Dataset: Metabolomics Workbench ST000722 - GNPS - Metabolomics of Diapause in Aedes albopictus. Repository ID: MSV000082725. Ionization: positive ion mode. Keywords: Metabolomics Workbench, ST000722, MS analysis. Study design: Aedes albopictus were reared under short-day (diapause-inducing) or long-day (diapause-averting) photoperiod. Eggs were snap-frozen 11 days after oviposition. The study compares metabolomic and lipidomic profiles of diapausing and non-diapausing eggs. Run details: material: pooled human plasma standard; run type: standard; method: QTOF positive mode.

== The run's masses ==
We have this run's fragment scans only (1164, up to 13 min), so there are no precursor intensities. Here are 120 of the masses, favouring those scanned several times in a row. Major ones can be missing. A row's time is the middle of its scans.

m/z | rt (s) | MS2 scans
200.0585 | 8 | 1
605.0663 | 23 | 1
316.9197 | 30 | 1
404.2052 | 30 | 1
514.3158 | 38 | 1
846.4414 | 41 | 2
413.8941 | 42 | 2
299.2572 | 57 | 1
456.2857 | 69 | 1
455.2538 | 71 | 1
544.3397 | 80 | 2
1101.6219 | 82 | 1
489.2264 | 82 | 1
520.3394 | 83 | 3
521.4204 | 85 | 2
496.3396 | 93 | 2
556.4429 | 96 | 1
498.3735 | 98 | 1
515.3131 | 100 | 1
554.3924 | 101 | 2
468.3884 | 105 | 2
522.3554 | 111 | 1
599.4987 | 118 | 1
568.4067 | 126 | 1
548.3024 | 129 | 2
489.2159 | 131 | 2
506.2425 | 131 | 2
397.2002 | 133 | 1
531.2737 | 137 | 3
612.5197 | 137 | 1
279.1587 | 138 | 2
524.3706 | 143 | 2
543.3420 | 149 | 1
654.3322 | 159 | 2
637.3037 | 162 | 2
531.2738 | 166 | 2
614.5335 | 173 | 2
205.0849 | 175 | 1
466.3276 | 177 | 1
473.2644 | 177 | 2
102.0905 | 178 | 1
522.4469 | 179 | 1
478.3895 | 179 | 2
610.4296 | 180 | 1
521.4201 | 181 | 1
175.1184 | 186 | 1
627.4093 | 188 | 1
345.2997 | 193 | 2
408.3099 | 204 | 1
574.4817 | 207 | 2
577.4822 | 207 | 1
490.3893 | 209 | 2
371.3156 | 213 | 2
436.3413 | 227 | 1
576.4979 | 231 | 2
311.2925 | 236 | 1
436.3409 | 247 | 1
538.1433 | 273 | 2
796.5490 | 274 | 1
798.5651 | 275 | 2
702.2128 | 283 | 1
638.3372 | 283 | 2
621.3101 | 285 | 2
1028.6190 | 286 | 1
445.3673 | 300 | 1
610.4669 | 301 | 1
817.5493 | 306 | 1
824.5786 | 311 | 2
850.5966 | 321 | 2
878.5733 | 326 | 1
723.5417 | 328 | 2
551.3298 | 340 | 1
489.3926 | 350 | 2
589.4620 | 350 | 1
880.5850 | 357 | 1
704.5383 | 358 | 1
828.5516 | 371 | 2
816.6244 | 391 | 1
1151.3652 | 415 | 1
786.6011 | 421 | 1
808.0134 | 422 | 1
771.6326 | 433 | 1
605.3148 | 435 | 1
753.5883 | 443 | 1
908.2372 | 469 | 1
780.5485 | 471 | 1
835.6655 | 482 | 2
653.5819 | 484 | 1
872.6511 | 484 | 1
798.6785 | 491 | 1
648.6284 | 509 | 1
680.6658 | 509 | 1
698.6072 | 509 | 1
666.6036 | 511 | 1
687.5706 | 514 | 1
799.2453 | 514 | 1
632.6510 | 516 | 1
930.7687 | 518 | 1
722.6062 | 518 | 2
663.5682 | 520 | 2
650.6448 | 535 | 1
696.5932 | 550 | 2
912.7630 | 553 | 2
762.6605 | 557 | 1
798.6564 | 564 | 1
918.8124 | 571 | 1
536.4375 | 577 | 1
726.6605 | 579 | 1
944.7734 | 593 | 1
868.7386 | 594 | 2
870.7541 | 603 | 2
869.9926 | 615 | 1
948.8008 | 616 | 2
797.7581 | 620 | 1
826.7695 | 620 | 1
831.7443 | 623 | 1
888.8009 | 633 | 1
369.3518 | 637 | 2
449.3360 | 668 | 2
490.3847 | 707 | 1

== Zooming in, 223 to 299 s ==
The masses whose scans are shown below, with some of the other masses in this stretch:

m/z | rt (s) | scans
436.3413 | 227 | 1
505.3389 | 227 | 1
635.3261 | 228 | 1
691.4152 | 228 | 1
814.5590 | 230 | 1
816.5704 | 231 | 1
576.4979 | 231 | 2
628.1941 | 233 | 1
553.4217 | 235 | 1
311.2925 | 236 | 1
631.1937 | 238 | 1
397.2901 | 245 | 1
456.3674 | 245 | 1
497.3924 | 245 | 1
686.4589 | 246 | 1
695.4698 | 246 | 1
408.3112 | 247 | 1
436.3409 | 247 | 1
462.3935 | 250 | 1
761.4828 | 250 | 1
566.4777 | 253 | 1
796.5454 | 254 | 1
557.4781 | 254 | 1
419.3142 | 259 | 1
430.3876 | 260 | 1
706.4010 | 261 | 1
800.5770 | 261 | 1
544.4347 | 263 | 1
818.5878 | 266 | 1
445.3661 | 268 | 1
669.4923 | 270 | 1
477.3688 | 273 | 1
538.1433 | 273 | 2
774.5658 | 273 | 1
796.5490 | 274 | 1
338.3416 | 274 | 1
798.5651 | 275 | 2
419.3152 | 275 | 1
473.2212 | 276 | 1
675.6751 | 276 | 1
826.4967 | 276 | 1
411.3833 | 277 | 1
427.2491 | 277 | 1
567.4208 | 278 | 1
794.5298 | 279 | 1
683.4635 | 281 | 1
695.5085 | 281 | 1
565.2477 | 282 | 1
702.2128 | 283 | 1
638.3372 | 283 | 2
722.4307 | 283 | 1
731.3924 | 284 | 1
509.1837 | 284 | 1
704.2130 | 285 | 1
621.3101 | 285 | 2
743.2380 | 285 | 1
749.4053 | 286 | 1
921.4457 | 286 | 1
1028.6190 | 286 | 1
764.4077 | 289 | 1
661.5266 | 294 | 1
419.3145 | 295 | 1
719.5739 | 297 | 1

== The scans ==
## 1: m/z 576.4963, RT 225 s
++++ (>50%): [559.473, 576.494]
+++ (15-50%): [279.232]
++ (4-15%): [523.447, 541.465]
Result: Ion C36H66NO4+, likely [M+NH4]+ of C36H62O4; structure open. Class: Fatty Acyls.

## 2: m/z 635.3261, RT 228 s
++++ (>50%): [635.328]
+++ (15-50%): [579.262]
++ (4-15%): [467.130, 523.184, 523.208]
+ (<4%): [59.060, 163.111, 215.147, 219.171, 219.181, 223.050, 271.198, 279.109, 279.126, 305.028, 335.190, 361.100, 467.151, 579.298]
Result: Precursor loses C4H8 to 579.262. By mass alone: 59.060 C2H7N2+.

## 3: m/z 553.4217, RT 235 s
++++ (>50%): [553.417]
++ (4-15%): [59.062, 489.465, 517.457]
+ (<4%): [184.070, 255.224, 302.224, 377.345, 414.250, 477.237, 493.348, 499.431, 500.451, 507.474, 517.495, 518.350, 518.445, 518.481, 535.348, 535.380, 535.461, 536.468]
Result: Best ion formula, uncertain: C31H57N2O6+. Another ion of the same compound would help confirm this.

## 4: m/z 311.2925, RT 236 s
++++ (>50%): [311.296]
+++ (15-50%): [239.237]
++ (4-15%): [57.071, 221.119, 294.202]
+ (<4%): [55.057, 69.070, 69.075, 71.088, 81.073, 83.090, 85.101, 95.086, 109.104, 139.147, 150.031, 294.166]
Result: Assigned product ions: 239.237 C16H31O+, 57.071 C4H9+. Ion formula C20H39O2+; adduct and structure open. Class: Fatty Acyls.
Candidates for C20H40O3 [M+H-H2O]+, with the chance of each:
  3-hydroxybutyl hexadecanoate, CCCCCCCCCCCCCCCC(=O)OCCC(C)O (8%)
  2-hydroxybutyl hexadecanoate, CCCCCCCCCCCCCCCC(=O)OCC(O)CC (6%)
  none of these (86%)

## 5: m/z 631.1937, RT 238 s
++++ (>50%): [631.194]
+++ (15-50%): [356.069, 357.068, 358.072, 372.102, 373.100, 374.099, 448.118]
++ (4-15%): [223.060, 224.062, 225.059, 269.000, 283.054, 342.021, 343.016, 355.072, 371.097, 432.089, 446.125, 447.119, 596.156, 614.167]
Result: Tentative formulas, best first: C21H35N4O18+, score 0.20. Precursor loses NH3 to 614.167, H2O + NH3 to 596.156.

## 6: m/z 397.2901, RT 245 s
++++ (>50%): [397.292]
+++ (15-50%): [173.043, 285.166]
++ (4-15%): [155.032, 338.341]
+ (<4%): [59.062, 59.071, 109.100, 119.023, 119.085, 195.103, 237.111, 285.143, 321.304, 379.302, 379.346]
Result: By mass alone: 119.085 C9H11+, 109.100 C8H13+.

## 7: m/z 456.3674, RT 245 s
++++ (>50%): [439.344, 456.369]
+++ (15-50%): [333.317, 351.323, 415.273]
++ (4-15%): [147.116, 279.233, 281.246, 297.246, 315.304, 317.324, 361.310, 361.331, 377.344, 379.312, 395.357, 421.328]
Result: Ion formula C26H50NO5+; adduct and structure open. A better scan would help confirm this.

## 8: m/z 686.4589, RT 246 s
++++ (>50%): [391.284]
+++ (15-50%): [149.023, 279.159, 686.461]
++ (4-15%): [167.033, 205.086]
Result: Best ion formula, uncertain: C40H64NO8+. Another ion of the same compound would help confirm this.

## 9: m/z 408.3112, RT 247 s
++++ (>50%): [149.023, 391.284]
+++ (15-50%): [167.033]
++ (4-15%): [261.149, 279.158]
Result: Fragment formulas: 391.284 C24H39O4+, 279.158 C16H23O4+, 167.033 C8H7O4+, 149.023 C8H5O3+. Ion C24H42NO4+, likely [M+NH4]+ of C24H38O4; structure open. Class: Benzene and substituted derivatives.

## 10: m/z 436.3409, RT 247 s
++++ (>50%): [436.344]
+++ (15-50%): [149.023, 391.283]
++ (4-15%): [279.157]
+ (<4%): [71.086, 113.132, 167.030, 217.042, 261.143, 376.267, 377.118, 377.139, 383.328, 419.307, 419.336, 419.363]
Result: Fragments: 391.283 C24H39O4+, 149.023 C8H5O3+. Ion C26H46NO4+, likely [M+NH4]+ of C26H42O4; structure open.

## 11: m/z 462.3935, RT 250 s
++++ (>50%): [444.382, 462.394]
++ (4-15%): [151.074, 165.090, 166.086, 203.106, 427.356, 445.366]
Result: Peaks explained: 444.382 C29H50NO2+, 427.356 C29H47O2+, 203.106 C13H15O2+, 166.086 C9H12NO2+. Best ion formula, uncertain: C29H52NO3+.

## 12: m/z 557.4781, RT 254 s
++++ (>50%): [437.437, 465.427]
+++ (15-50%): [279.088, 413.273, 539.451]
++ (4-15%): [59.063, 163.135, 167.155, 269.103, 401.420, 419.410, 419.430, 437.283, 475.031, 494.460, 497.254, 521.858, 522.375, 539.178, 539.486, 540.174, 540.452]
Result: Precursor loses NH3 to 540.452. By mass alone: 167.155 C10H19N2+.

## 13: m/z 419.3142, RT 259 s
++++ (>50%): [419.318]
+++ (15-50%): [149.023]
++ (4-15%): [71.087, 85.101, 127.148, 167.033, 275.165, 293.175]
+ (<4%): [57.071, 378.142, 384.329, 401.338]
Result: Fragments: 293.175 C17H25O4+, 275.165 C17H23O3+, 149.023 C8H5O3+, 127.148 C9H19+. C26H42O4, [M+H]+: Bis(3,5,5-trimethylhexyl) phthalate or an isomer (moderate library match). CC(CCOC(=O)c1ccccc1C(=O)OCCC(C)CC(C)(C)C)CC(C)(C)C

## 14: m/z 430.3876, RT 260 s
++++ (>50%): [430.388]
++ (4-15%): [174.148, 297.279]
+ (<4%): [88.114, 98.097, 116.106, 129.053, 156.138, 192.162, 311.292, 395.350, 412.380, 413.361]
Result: Assigned product ions: 297.279 C19H37O2+, 174.148 C9H20NO2+. Ion formula C25H52NO4+; adduct and structure open. Class: Fatty Acyls.

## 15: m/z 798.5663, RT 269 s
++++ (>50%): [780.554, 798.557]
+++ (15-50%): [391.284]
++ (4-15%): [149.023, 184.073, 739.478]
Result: Fragments: 780.554 C44H79NO8P+, 391.284 C24H39O4+, 184.073 C5H15NO4P+. Ion C44H81NO9P+, likely [M+H]+ of C44H80NO9P; structure open.

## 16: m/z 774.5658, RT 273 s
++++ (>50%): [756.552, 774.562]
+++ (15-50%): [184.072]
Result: Assigned product ions: 756.552 C42H79NO8P+, 184.072 C5H15NO4P+. Probably PC 34:2;O, C42H80NO9P, as [M+H]+.

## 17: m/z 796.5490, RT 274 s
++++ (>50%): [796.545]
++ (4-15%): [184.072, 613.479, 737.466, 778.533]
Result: Appears at about the same time as scan 16, and the two masses fit one molecule, C42H80NO9P, as [M+H]+ there and [M+Na]+ here. Tentatively the lipid PC 34:2;O (C42H80NO9P, [M+Na]+). Another ion of the same compound would help confirm this.

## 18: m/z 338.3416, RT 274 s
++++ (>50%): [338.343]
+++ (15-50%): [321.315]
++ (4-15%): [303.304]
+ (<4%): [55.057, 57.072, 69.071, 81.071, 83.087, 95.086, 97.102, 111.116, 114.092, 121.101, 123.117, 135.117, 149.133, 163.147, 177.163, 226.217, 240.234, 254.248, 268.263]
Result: Ion formula C22H44NO+; adduct and structure open.

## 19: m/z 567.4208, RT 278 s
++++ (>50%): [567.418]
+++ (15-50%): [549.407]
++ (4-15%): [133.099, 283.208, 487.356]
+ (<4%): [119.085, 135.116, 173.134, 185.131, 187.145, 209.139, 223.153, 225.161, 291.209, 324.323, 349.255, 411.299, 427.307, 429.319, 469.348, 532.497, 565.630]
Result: Assigned product ions: 549.407 C40H53O+, 487.356 C34H47O2+, 469.348 C34H45O+, 291.209 C22H27+, 135.116 C10H15+, 119.085 C9H11+. Best ion formula, uncertain: C40H55O2+.

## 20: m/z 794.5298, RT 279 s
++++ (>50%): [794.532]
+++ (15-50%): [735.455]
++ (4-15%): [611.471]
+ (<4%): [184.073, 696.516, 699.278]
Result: Probably PC 34:3;O, C42H78NO9P, as [M+Na]+.

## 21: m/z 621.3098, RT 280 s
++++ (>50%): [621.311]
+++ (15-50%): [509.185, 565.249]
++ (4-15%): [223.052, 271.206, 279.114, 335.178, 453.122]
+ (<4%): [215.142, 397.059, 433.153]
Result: Fragments: 565.249 C29H43O7P2+, 509.185 C25H35O7P2+, 453.122 C21H27O7P2+, 279.114 C15H20O3P+, 271.206 C19H27O+, 223.052 C11H12O3P+. Ion C33H51O7P2+, likely [M+H]+ of C33H50O7P2; structure open. Class: Benzene and substituted derivatives.

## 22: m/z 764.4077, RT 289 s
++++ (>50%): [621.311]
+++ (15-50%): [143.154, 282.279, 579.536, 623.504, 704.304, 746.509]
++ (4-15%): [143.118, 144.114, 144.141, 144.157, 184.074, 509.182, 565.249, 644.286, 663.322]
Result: By mass alone: 143.154 C8H19N2+, 143.118 C7H15N2O+.

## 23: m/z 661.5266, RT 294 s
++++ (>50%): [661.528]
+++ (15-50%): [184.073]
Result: [M+H]+ of SM 31:1;O2, C36H73N2O6P (rule-based lipid annotation). Only the total of carbons and double bonds is known.

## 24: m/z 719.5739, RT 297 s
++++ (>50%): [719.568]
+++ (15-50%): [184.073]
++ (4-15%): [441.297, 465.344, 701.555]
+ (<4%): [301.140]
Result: Peaks explained: 701.555 C39H78N2O6P+, 465.344 C23H50N2O5P+, 441.297 C21H46O7P+, 184.073 C5H15NO4P+. Ion C39H80N2O7P+, likely [M+H]+ of C39H79N2O7P; structure open.

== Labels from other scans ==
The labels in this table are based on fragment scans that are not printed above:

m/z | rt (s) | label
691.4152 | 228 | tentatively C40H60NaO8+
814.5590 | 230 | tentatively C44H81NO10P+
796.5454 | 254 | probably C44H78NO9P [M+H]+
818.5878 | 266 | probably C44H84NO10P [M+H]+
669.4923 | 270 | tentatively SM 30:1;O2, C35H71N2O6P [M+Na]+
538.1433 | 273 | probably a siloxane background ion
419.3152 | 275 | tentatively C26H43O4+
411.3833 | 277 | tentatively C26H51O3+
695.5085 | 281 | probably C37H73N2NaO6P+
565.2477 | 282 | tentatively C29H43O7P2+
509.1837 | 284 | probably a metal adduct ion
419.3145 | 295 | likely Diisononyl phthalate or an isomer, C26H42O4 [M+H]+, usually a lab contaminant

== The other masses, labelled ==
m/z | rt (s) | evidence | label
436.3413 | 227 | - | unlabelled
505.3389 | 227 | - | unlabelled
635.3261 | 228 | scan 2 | unlabelled
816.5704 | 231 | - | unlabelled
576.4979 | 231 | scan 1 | probably C36H62O4 [M+NH4]+
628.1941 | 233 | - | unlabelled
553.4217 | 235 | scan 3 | tentatively C31H57N2O6+
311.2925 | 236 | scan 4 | C20H39O2+
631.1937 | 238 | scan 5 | unlabelled
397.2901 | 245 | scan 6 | unlabelled
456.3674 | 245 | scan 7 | probably C26H50NO5+
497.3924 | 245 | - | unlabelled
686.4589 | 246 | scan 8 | tentatively C40H64NO8+
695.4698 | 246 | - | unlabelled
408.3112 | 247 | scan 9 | probably C24H38O4 [M+NH4]+
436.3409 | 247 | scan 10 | probably C26H42O4 [M+NH4]+
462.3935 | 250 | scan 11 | tentatively C29H52NO3+
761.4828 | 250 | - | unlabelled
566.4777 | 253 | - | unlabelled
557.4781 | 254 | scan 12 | unlabelled
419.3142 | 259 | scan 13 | tentatively Bis(3,5,5-trimethylhexyl) phthalate or an isomer, C26H42O4 [M+H]+, usually a lab contaminant
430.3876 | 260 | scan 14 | C25H52NO4+
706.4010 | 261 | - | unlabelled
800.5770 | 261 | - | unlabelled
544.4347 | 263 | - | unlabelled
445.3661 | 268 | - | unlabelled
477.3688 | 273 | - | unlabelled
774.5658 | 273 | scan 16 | likely PC 34:2;O, C42H80NO9P [M+H]+
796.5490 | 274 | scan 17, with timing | probably [M+Na]+ of the molecule that gives 774.5658 (likely PC 34:2;O)
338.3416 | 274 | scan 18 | C22H44NO+
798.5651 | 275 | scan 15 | probably C44H80NO9P [M+H]+
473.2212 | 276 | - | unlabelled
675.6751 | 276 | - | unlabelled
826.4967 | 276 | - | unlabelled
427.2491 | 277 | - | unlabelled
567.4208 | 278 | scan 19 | tentatively C40H55O2+
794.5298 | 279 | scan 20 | likely PC 34:3;O, C42H78NO9P [M+Na]+
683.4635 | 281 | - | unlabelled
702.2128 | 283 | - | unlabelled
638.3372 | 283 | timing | probably [M+NH4]+ of the molecule that gives 621.3101 (C33H50O7P2)
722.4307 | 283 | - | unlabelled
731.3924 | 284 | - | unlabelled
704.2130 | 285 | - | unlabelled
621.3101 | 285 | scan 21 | probably C33H50O7P2 [M+H]+
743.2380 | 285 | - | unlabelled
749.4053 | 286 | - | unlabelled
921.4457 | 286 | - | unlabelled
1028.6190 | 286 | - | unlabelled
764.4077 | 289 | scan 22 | unlabelled
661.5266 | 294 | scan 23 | SM 31:1;O2, C36H73N2O6P [M+H]+
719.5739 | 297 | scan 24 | probably C39H79N2O7P [M+H]+

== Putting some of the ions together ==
- At 273 s, 2 masses probably come from one molecule, likely PC 34:2;O (C42H80NO9P): 774.5658 [M+H]+ and 796.5490 [M+Na]+.
- At 285 s, 2 masses probably come from one molecule, C33H50O7P2: 621.3101 [M+H]+ and 638.3372 [M+NH4]+.